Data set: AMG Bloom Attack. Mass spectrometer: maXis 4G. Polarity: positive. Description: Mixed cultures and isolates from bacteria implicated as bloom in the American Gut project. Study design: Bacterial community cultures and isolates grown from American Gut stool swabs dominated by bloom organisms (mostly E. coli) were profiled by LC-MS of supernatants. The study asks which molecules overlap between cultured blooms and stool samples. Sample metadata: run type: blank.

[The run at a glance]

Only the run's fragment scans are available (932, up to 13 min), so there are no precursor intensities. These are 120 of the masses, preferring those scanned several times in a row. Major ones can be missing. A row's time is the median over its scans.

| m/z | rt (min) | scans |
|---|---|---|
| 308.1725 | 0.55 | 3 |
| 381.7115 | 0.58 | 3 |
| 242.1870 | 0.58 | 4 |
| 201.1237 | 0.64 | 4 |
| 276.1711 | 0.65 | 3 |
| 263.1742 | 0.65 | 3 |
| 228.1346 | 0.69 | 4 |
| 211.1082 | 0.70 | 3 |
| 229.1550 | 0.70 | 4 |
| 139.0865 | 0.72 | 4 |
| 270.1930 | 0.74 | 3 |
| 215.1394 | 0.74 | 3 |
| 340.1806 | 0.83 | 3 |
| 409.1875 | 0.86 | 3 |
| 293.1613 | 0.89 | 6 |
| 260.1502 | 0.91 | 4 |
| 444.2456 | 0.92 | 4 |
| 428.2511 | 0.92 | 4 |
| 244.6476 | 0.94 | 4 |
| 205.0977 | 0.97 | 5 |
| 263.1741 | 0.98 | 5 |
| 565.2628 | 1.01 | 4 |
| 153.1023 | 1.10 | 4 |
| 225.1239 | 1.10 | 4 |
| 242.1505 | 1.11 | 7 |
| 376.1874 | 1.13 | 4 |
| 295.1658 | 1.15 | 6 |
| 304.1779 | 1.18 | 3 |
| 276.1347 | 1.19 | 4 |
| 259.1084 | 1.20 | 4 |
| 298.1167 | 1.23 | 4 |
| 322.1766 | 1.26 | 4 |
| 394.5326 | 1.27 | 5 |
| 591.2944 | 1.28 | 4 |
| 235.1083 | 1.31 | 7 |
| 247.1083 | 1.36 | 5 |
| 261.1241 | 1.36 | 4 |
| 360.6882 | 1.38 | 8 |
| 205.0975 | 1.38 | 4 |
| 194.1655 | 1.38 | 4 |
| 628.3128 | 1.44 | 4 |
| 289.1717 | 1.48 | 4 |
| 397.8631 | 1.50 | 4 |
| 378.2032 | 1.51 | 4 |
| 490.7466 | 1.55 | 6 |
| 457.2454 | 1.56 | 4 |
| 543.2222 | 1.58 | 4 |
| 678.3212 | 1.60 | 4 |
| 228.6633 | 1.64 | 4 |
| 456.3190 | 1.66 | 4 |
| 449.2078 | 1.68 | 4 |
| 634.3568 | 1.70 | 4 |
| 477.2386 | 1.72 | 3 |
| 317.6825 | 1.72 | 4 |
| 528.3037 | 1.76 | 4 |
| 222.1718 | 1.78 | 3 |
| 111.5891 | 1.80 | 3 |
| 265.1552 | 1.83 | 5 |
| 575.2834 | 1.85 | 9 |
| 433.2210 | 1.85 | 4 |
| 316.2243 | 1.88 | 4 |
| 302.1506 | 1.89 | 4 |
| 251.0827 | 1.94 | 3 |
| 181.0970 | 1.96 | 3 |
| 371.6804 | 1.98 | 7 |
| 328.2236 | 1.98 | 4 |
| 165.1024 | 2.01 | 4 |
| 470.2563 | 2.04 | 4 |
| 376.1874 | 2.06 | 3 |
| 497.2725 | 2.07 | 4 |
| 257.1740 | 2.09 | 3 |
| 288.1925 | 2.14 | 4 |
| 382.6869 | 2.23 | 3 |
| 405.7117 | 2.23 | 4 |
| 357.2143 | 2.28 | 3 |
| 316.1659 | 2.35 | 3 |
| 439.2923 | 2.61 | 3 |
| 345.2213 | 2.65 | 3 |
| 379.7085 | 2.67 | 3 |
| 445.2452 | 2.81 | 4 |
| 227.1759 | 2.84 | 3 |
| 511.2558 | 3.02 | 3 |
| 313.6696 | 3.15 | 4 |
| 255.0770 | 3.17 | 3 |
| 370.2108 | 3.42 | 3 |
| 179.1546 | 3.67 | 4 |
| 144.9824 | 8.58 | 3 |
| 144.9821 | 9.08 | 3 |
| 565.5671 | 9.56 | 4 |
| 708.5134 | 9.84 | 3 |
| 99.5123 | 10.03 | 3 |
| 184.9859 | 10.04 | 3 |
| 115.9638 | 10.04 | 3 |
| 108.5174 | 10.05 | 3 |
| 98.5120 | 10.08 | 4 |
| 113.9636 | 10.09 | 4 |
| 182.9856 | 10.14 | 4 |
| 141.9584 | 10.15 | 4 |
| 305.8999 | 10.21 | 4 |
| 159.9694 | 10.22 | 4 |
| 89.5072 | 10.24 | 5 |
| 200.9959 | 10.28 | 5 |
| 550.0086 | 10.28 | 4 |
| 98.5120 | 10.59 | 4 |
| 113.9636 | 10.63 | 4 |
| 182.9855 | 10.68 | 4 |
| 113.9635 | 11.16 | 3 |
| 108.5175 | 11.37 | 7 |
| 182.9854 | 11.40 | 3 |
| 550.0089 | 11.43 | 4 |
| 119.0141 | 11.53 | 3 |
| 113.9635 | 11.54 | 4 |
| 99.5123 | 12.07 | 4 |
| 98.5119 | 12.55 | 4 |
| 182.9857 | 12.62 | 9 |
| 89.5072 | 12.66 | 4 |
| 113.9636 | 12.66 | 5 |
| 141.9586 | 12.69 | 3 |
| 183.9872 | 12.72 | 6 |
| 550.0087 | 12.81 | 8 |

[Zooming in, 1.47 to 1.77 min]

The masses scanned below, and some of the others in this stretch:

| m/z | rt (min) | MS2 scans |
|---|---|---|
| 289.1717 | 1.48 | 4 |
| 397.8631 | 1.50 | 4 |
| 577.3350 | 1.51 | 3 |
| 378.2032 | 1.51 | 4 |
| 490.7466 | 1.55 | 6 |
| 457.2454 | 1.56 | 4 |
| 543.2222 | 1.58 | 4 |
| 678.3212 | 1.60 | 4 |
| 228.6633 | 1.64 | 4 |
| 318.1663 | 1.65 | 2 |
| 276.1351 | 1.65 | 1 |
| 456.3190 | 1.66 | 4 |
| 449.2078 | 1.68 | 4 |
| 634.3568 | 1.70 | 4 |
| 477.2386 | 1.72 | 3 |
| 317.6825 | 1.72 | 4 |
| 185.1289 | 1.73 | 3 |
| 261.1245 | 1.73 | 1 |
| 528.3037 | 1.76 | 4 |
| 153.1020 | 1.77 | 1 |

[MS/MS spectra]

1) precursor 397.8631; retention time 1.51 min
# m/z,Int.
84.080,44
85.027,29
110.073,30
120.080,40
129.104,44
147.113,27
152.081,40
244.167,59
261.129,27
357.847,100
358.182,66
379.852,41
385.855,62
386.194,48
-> Mass differences fit H2O to 379.852. Fragments with one fitting formula: 84.080 C5H10N+. No formula scored well. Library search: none.

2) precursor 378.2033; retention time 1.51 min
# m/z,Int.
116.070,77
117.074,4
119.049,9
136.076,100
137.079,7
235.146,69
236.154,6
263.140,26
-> [M+H]+ of C19H27N3O5; probably Tyr-Val-Pro, CC(C)C(NC(=O)C(N)Cc1ccc(O)cc1)C(=O)N1CCCC1C(=O)O or a near isomer. Confidence 0.70. Class: Carboxylic acids and derivatives.
Assigned peaks:
- 116.070: C5H10NO2+
- 119.049: C8H7O+
- 136.076: C8H10NO+
- 263.140: C14H19N2O3+

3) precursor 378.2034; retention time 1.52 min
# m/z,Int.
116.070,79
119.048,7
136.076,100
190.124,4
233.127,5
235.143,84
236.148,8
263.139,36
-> Ion C19H28N3O5+, likely [M+H]+ of C19H27N3O5; structure open. Confidence 0.96.
Assigned peaks:
- 116.070: C5H10NO2+
- 136.076: C8H10NO+
- 190.124: C12H16NO+
- 233.127: C13H17N2O2+
- 235.143: C13H19N2O2+
- 263.139: C14H19N2O3+
Chance of each structure for C19H27N3O5 [M+H]+:
- Val-Tyr-Pro, CC(C)C(N)C(=O)NC(Cc1ccc(O)cc1)C(=O)N1CCCC1C(=O)O, p=27%
- Tyr-Val-Pro, CC(C)C(NC(=O)C(N)Cc1ccc(O)cc1)C(=O)N1CCCC1C(=O)O, p=20%
- none of these, p=53%

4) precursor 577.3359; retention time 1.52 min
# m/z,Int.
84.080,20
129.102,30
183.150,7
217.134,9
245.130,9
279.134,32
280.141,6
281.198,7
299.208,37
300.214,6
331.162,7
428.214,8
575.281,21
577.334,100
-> Ion C28H45N6O7+, likely [M+H]+ of C28H44N6O7; structure open. Confidence 0.79.
Assigned peaks:
- 84.080: C5H10N+
- 129.102: C6H13N2O+
- 183.150: C10H19N2O+
- 217.134: C13H17N2O+
- 299.208: C14H27N4O3+
- 577.334: precursor

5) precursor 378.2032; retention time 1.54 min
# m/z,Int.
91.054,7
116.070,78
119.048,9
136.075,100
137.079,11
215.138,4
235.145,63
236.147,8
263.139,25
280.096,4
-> Ion C19H28N3O5+, likely [M+H]+ of C19H27N3O5; structure open. Confidence 0.96.
Assigned peaks:
- 91.054: C7H7+
- 116.070: C5H10NO2+
- 119.048: C8H7O+
- 136.075: C8H10NO+
- 215.138: C10H19N2O3+
- 235.145: C13H19N2O2+
- 263.139: C14H19N2O3+
Chance of each structure for C19H27N3O5 [M+H]+:
- Val-Tyr-Pro, CC(C)C(N)C(=O)NC(Cc1ccc(O)cc1)C(=O)N1CCCC1C(=O)O, p=27%
- Tyr-Val-Pro, CC(C)C(NC(=O)C(N)Cc1ccc(O)cc1)C(=O)N1CCCC1C(=O)O, p=20%
- none of these, p=53%

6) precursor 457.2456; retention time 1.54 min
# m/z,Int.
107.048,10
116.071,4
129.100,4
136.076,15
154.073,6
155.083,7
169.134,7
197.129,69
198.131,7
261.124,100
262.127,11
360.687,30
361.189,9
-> [M+H]+ of C24H32N4O5; a weak lead is Mabetailiamide, CC(C)C1NC(=O)C2CCCN2C(=O)C(Cc2ccc(O)cc2)NC(=O)C2CCCN2C1=O or something close to it. Confidence 0.57.
Assigned peaks:
- 107.048: C7H7O+
- 116.071: C5H10NO2+
- 136.076: C8H10NO+
- 155.083: C7H11N2O2+
- 169.134: C9H17N2O+
- 197.129: C10H17N2O2+
- 261.124: C14H17N2O3+

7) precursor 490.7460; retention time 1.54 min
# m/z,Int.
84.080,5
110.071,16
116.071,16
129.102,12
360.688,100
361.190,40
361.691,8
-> Fragments with one fitting formula: 116.071 C5H10NO2+, 84.080 C5H10N+. No formula scored well. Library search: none.

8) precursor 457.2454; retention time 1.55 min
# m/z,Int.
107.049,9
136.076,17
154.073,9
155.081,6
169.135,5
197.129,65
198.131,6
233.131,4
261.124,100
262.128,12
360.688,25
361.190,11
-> [M+H]+ of C24H32N4O5; a weak lead is Mabetailiamide, CC(C)C1NC(=O)C2CCCN2C(=O)C(Cc2ccc(O)cc2)NC(=O)C2CCCN2C1=O or something close to it. Confidence 0.55.
Assigned peaks:
- 107.049: C7H7O+
- 136.076: C8H10NO+
- 155.081: C7H11N2O2+
- 169.135: C9H17N2O+
- 197.129: C10H17N2O2+
- 233.131: C18H17+

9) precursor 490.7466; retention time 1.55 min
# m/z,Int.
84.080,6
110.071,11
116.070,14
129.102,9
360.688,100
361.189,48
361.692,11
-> Fragments with one fitting formula: 116.070 C5H10NO2+, 84.080 C5H10N+. No formula scored well. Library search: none.

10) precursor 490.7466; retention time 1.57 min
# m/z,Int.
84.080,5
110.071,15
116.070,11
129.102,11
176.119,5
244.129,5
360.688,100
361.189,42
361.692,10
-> Fragments with one fitting formula: 116.070 C5H10NO2+, 84.080 C5H10N+. No formula scored well. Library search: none.

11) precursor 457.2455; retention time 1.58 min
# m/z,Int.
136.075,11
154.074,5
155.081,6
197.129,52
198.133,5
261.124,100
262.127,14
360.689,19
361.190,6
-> [M+H]+ of C24H32N4O5; a weak lead is Mabetailiamide, CC(C)C1NC(=O)C2CCCN2C(=O)C(Cc2ccc(O)cc2)NC(=O)C2CCCN2C1=O or something close to it. Confidence 0.59. Class: Carboxylic acids and derivatives.
Assigned peaks:
- 136.075: C8H10NO+
- 155.081: C7H11N2O2+
- 197.129: C10H17N2O2+
- 261.124: C14H17N2O3+

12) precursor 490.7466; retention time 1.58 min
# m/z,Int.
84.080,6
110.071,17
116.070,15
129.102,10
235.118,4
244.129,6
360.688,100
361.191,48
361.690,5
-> Fragments with one fitting formula: 116.070 C5H10NO2+, 84.080 C5H10N+. No formula scored well. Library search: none.

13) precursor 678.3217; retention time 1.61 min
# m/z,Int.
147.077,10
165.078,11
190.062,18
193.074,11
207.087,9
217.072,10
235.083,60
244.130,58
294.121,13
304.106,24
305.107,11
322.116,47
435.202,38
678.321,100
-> Best ion formula, uncertain: C29H44N9O10+. Confidence 0.84.
Assigned peaks:
- 147.077: C5H11N2O3+
- 165.078: C7H9N4O+
- 190.062: C9H8N3O2+
- 193.074: C13H9N2+
- 678.321: precursor

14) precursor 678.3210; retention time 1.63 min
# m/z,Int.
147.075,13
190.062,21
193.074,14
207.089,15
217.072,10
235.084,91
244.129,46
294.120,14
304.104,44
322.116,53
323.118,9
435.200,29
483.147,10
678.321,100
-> Best ion formula, uncertain: C29H44N9O10+. Confidence 0.84.
Assigned peaks:
- 190.062: C9H8N3O2+
- 193.074: C13H9N2+
- 483.147: C18H23N6O10+
- 678.321: precursor

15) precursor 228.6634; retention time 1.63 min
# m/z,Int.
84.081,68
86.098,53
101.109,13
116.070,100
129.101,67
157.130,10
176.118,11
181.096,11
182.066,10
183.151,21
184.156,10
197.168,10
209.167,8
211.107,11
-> No formula scored well. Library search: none.

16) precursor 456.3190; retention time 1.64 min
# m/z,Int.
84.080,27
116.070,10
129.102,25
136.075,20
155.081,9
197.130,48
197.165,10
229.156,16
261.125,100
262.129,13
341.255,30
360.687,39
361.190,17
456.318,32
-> Ion C22H42N5O5+, likely [M+H]+ of C22H41N5O5; structure open. Confidence 0.80.
Assigned peaks:
- 84.080: C5H10N+
- 116.070: C5H10NO2+
- 129.102: C6H13N2O+
- 136.075: C8H10NO+
- 155.081: C7H11N2O2+
- 197.130: C10H17N2O2+
- 197.165: C11H21N2O+
- 229.156: C11H21N2O3+
- 341.255: C17H33N4O3+
- 456.318: precursor

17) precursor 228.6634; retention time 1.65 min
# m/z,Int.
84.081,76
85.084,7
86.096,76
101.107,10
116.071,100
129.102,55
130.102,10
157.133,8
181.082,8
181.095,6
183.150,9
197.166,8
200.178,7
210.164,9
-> No formula scored well. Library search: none.

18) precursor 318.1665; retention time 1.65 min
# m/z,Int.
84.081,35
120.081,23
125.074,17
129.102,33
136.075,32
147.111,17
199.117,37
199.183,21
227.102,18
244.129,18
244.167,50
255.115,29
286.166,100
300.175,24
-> Best ion formula, uncertain: C13H24N3O6+. This spectrum alone may not be enough to confirm it. Confidence 0.66.
Assigned peaks:
- 84.081: C5H10N+
- 120.081: C8H10N+
- 129.102: C6H13N2O+
- 136.075: C8H10NO+
- 147.111: C6H15N2O2+
- 227.102: C10H15N2O4+ (C3H9NO2 lost)
- 244.129: C10H18N3O4+ (C3H6O2 lost)
- 244.167: C11H22N3O3+ (C2H2O3 lost)
Chance of each structure for C13H23N3O6 [M+H]+:
- CC(N)C(=O)NC(CCC(=O)NC(C(=O)O)C(C)C)C(=O)O (in silico), p=13%
- Ala-Glu-Val, CC(N)C(=O)NC(CCC(=O)O)C(=O)NC(C(=O)O)C(C)C, p=3%
- none of these, p=84%

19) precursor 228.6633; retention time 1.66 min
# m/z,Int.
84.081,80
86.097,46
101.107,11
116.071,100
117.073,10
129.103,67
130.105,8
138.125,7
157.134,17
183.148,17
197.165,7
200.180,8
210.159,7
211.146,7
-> No formula scored well. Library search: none.

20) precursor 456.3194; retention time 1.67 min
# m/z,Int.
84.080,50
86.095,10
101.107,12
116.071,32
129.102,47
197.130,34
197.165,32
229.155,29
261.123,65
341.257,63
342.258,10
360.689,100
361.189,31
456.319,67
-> Ion C22H42N5O5+, likely [M+H]+ of C22H41N5O5; structure open. Confidence 0.79.
Assigned peaks:
- 84.080: C5H10N+
- 86.095: C5H12N+
- 101.107: C5H13N2+
- 116.071: C5H10NO2+
- 129.102: C6H13N2O+
- 197.130: C10H17N2O2+
- 197.165: C11H21N2O+
- 229.155: C11H21N2O3+
- 341.257: C17H33N4O3+
- 456.319: precursor

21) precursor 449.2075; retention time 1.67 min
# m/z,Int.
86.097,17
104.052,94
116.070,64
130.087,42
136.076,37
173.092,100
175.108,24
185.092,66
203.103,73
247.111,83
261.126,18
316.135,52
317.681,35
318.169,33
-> [M+H]+ of C18H32N4O7S; a weak lead is CSCCC(NC(=O)C(NC(=O)C(N)C(C)O)C(C)O)C(=O)N1CCCC1C(=O)O or something close to it. A better scan would help confirm this. Confidence 0.50.
Assigned peaks:
- 86.097: C5H12N+
- 104.052: C4H10NS+
- 116.070: C5H10NO2+
- 130.087: C6H12NO2+
- 136.076: C8H10NO+
- 173.092: C7H13N2O3+
- 175.108: C7H15N2O3+
- 185.092: C8H13N2O3+
- 203.103: C8H15N2O4+
- 247.111: C10H19N2O3S+
- 261.126: C11H21N2O3S+
Chance of each structure for C18H32N4O7S [M+H]+:
- CSCCC(NC(=O)C(NC(=O)C(N)C(C)O)C(C)O)C(=O)N1CCCC1C(=O)O, p=21%
- none of these, p=79%

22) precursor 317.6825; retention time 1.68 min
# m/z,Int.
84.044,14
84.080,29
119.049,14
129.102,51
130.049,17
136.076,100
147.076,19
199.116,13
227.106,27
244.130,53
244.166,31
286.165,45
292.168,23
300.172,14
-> Fragments with one fitting formula: 84.080 C5H10N+. No formula scored well. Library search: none.

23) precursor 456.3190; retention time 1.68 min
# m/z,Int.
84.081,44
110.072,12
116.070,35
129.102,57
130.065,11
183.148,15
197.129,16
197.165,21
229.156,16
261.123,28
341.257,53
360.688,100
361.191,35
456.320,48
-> Ion C22H42N5O5+, likely [M+H]+ of C22H41N5O5; structure open. Confidence 0.77.
Assigned peaks:
- 84.081: C5H10N+
- 116.070: C5H10NO2+
- 129.102: C6H13N2O+
- 130.065: C9H8N+
- 183.148: C10H19N2O+
- 197.129: C10H17N2O2+
- 197.165: C11H21N2O+
- 229.156: C11H21N2O3+
- 341.257: C17H33N4O3+
- 456.320: precursor

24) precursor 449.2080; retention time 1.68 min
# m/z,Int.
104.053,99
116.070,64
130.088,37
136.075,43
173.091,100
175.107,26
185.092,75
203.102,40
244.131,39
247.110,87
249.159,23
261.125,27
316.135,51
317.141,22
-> [M+H]+ of C18H32N4O7S; a weak lead is CSCCC(NC(=O)C(NC(=O)C(N)C(C)O)C(C)O)C(=O)N1CCCC1C(=O)O or something close to it. Confidence 0.51. Class: Carboxylic acids and derivatives.
Assigned peaks:
- 104.053: C4H10NS+
- 116.070: C5H10NO2+
- 136.075: C8H10NO+
- 173.091: C7H13N2O3+
- 175.107: C7H15N2O3+
- 185.092: C8H13N2O3+
- 203.102: C8H15N2O4+
- 247.110: C10H19N2O3S+
- 249.159: C14H21N2O2+
- 261.125: C11H21N2O3S+
Chance of each structure for C18H32N4O7S [M+H]+:
- CSCCC(NC(=O)C(NC(=O)C(N)C(C)O)C(C)O)C(=O)N1CCCC1C(=O)O, p=26%
- none of these, p=74%

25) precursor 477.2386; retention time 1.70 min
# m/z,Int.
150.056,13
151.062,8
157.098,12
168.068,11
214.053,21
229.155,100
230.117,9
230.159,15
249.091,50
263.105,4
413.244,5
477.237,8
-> Ion C20H37N4O7S+, likely [M+H]+ of C20H36N4O7S; structure open. Confidence 0.89.
Assigned peaks:
- 150.056: C8H8NO2+
- 151.062: C6H7N4O+
- 157.098: C7H13N2O2+
- 168.068: C5H14NO3S+
- 214.053: C9H12NO3S+
- 229.155: C11H21N2O3+
- 230.117: C14H16NO2+
- 263.105: C10H19N2O4S+
- 477.237: precursor
Chance of each structure for C20H36N4O7S [M+H]+:
- CCC(C)C(NC(=O)C1CCCN1C(=O)C(CCS(C)=O)NC(=O)C(N)C(C)O)C(=O)O (in silico), p=8%
- CC(C)CC(NC(=O)C1CCCN1C(=O)C(CCS(C)=O)NC(=O)C(N)C(C)O)C(=O)O (in silico), p=3%
- none of these, p=89%

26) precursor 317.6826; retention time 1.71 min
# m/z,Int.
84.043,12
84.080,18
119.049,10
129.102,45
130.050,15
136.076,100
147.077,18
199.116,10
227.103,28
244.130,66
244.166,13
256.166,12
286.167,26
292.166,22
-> Fragments with one fitting formula: 84.080 C5H10N+. No formula scored well. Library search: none.

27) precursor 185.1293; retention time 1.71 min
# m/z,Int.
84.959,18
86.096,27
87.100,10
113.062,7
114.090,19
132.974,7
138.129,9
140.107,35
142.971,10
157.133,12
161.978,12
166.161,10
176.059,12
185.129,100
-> Best ion formula, uncertain: C9H17N2O2+.

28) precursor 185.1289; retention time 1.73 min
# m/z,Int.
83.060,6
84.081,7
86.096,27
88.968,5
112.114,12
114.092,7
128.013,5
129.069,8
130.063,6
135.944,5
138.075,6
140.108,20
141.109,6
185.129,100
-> Ion C9H17N2O2+, likely [M+H]+ of C9H16N2O2; structure open. Confidence 0.72.
Assigned peaks:
- 83.060: C4H7N2+
- 84.081: C5H10N+
- 86.096: C5H12N+ (C4H5NO2 lost)
- 114.092: C6H12NO+ (C3H5NO lost)
- 140.108: C8H14NO+ (CH3NO lost)
- 185.129: precursor
Chance of each structure for C9H16N2O2 [M+H]+:
- 3-methyl-6-(2-methylpropyl)piperazine-2,5-dione, CC(C)CC1NC(=O)C(C)NC1=O, p=12%
- 3-[(2S)-Butan-2-yl]-6-methylpiperazine-2,5-dione, CCC(C)C1NC(=O)C(C)NC1=O, p=5%
- none of these, p=83%

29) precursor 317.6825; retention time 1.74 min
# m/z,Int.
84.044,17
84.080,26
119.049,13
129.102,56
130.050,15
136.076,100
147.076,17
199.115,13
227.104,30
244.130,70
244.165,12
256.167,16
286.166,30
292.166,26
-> Fragments with one fitting formula: 84.080 C5H10N+. No formula scored well. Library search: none.

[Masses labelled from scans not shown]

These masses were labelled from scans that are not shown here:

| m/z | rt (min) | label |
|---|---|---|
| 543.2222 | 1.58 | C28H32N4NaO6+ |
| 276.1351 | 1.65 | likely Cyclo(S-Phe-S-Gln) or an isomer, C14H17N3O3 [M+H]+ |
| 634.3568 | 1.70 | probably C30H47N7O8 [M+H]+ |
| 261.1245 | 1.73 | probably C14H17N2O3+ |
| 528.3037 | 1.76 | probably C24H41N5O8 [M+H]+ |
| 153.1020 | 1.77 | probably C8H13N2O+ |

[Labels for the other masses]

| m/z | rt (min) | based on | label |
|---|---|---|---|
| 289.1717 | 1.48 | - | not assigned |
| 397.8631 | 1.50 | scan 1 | not assigned |
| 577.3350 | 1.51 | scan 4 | probably C28H44N6O7 [M+H]+ |
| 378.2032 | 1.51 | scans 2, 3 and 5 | likely Tyr-Val-Pro or an isomer, C19H27N3O5 [M+H]+ |
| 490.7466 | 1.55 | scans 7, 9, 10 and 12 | not assigned |
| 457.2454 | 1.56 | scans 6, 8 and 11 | tentatively Mabetailiamide or an isomer, C24H32N4O5 [M+H]+ |
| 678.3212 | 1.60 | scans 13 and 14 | tentatively C29H44N9O10+ |
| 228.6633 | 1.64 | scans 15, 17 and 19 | not assigned |
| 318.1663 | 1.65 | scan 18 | tentatively C13H24N3O6+ |
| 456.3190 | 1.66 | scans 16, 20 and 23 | probably C22H41N5O5 [M+H]+ |
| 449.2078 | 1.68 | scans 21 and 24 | tentatively CSCCC(NC(=O)C(NC(=O)C(N)C(C)O)C(C)O)C(=O)N1CCCC1C(=O)O or an isomer, C18H32N4O7S [M+H]+ |
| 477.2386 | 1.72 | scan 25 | probably C20H36N4O7S [M+H]+ |
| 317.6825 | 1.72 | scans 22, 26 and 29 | not assigned |
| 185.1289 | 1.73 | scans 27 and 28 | probably C9H16N2O2 [M+H]+ |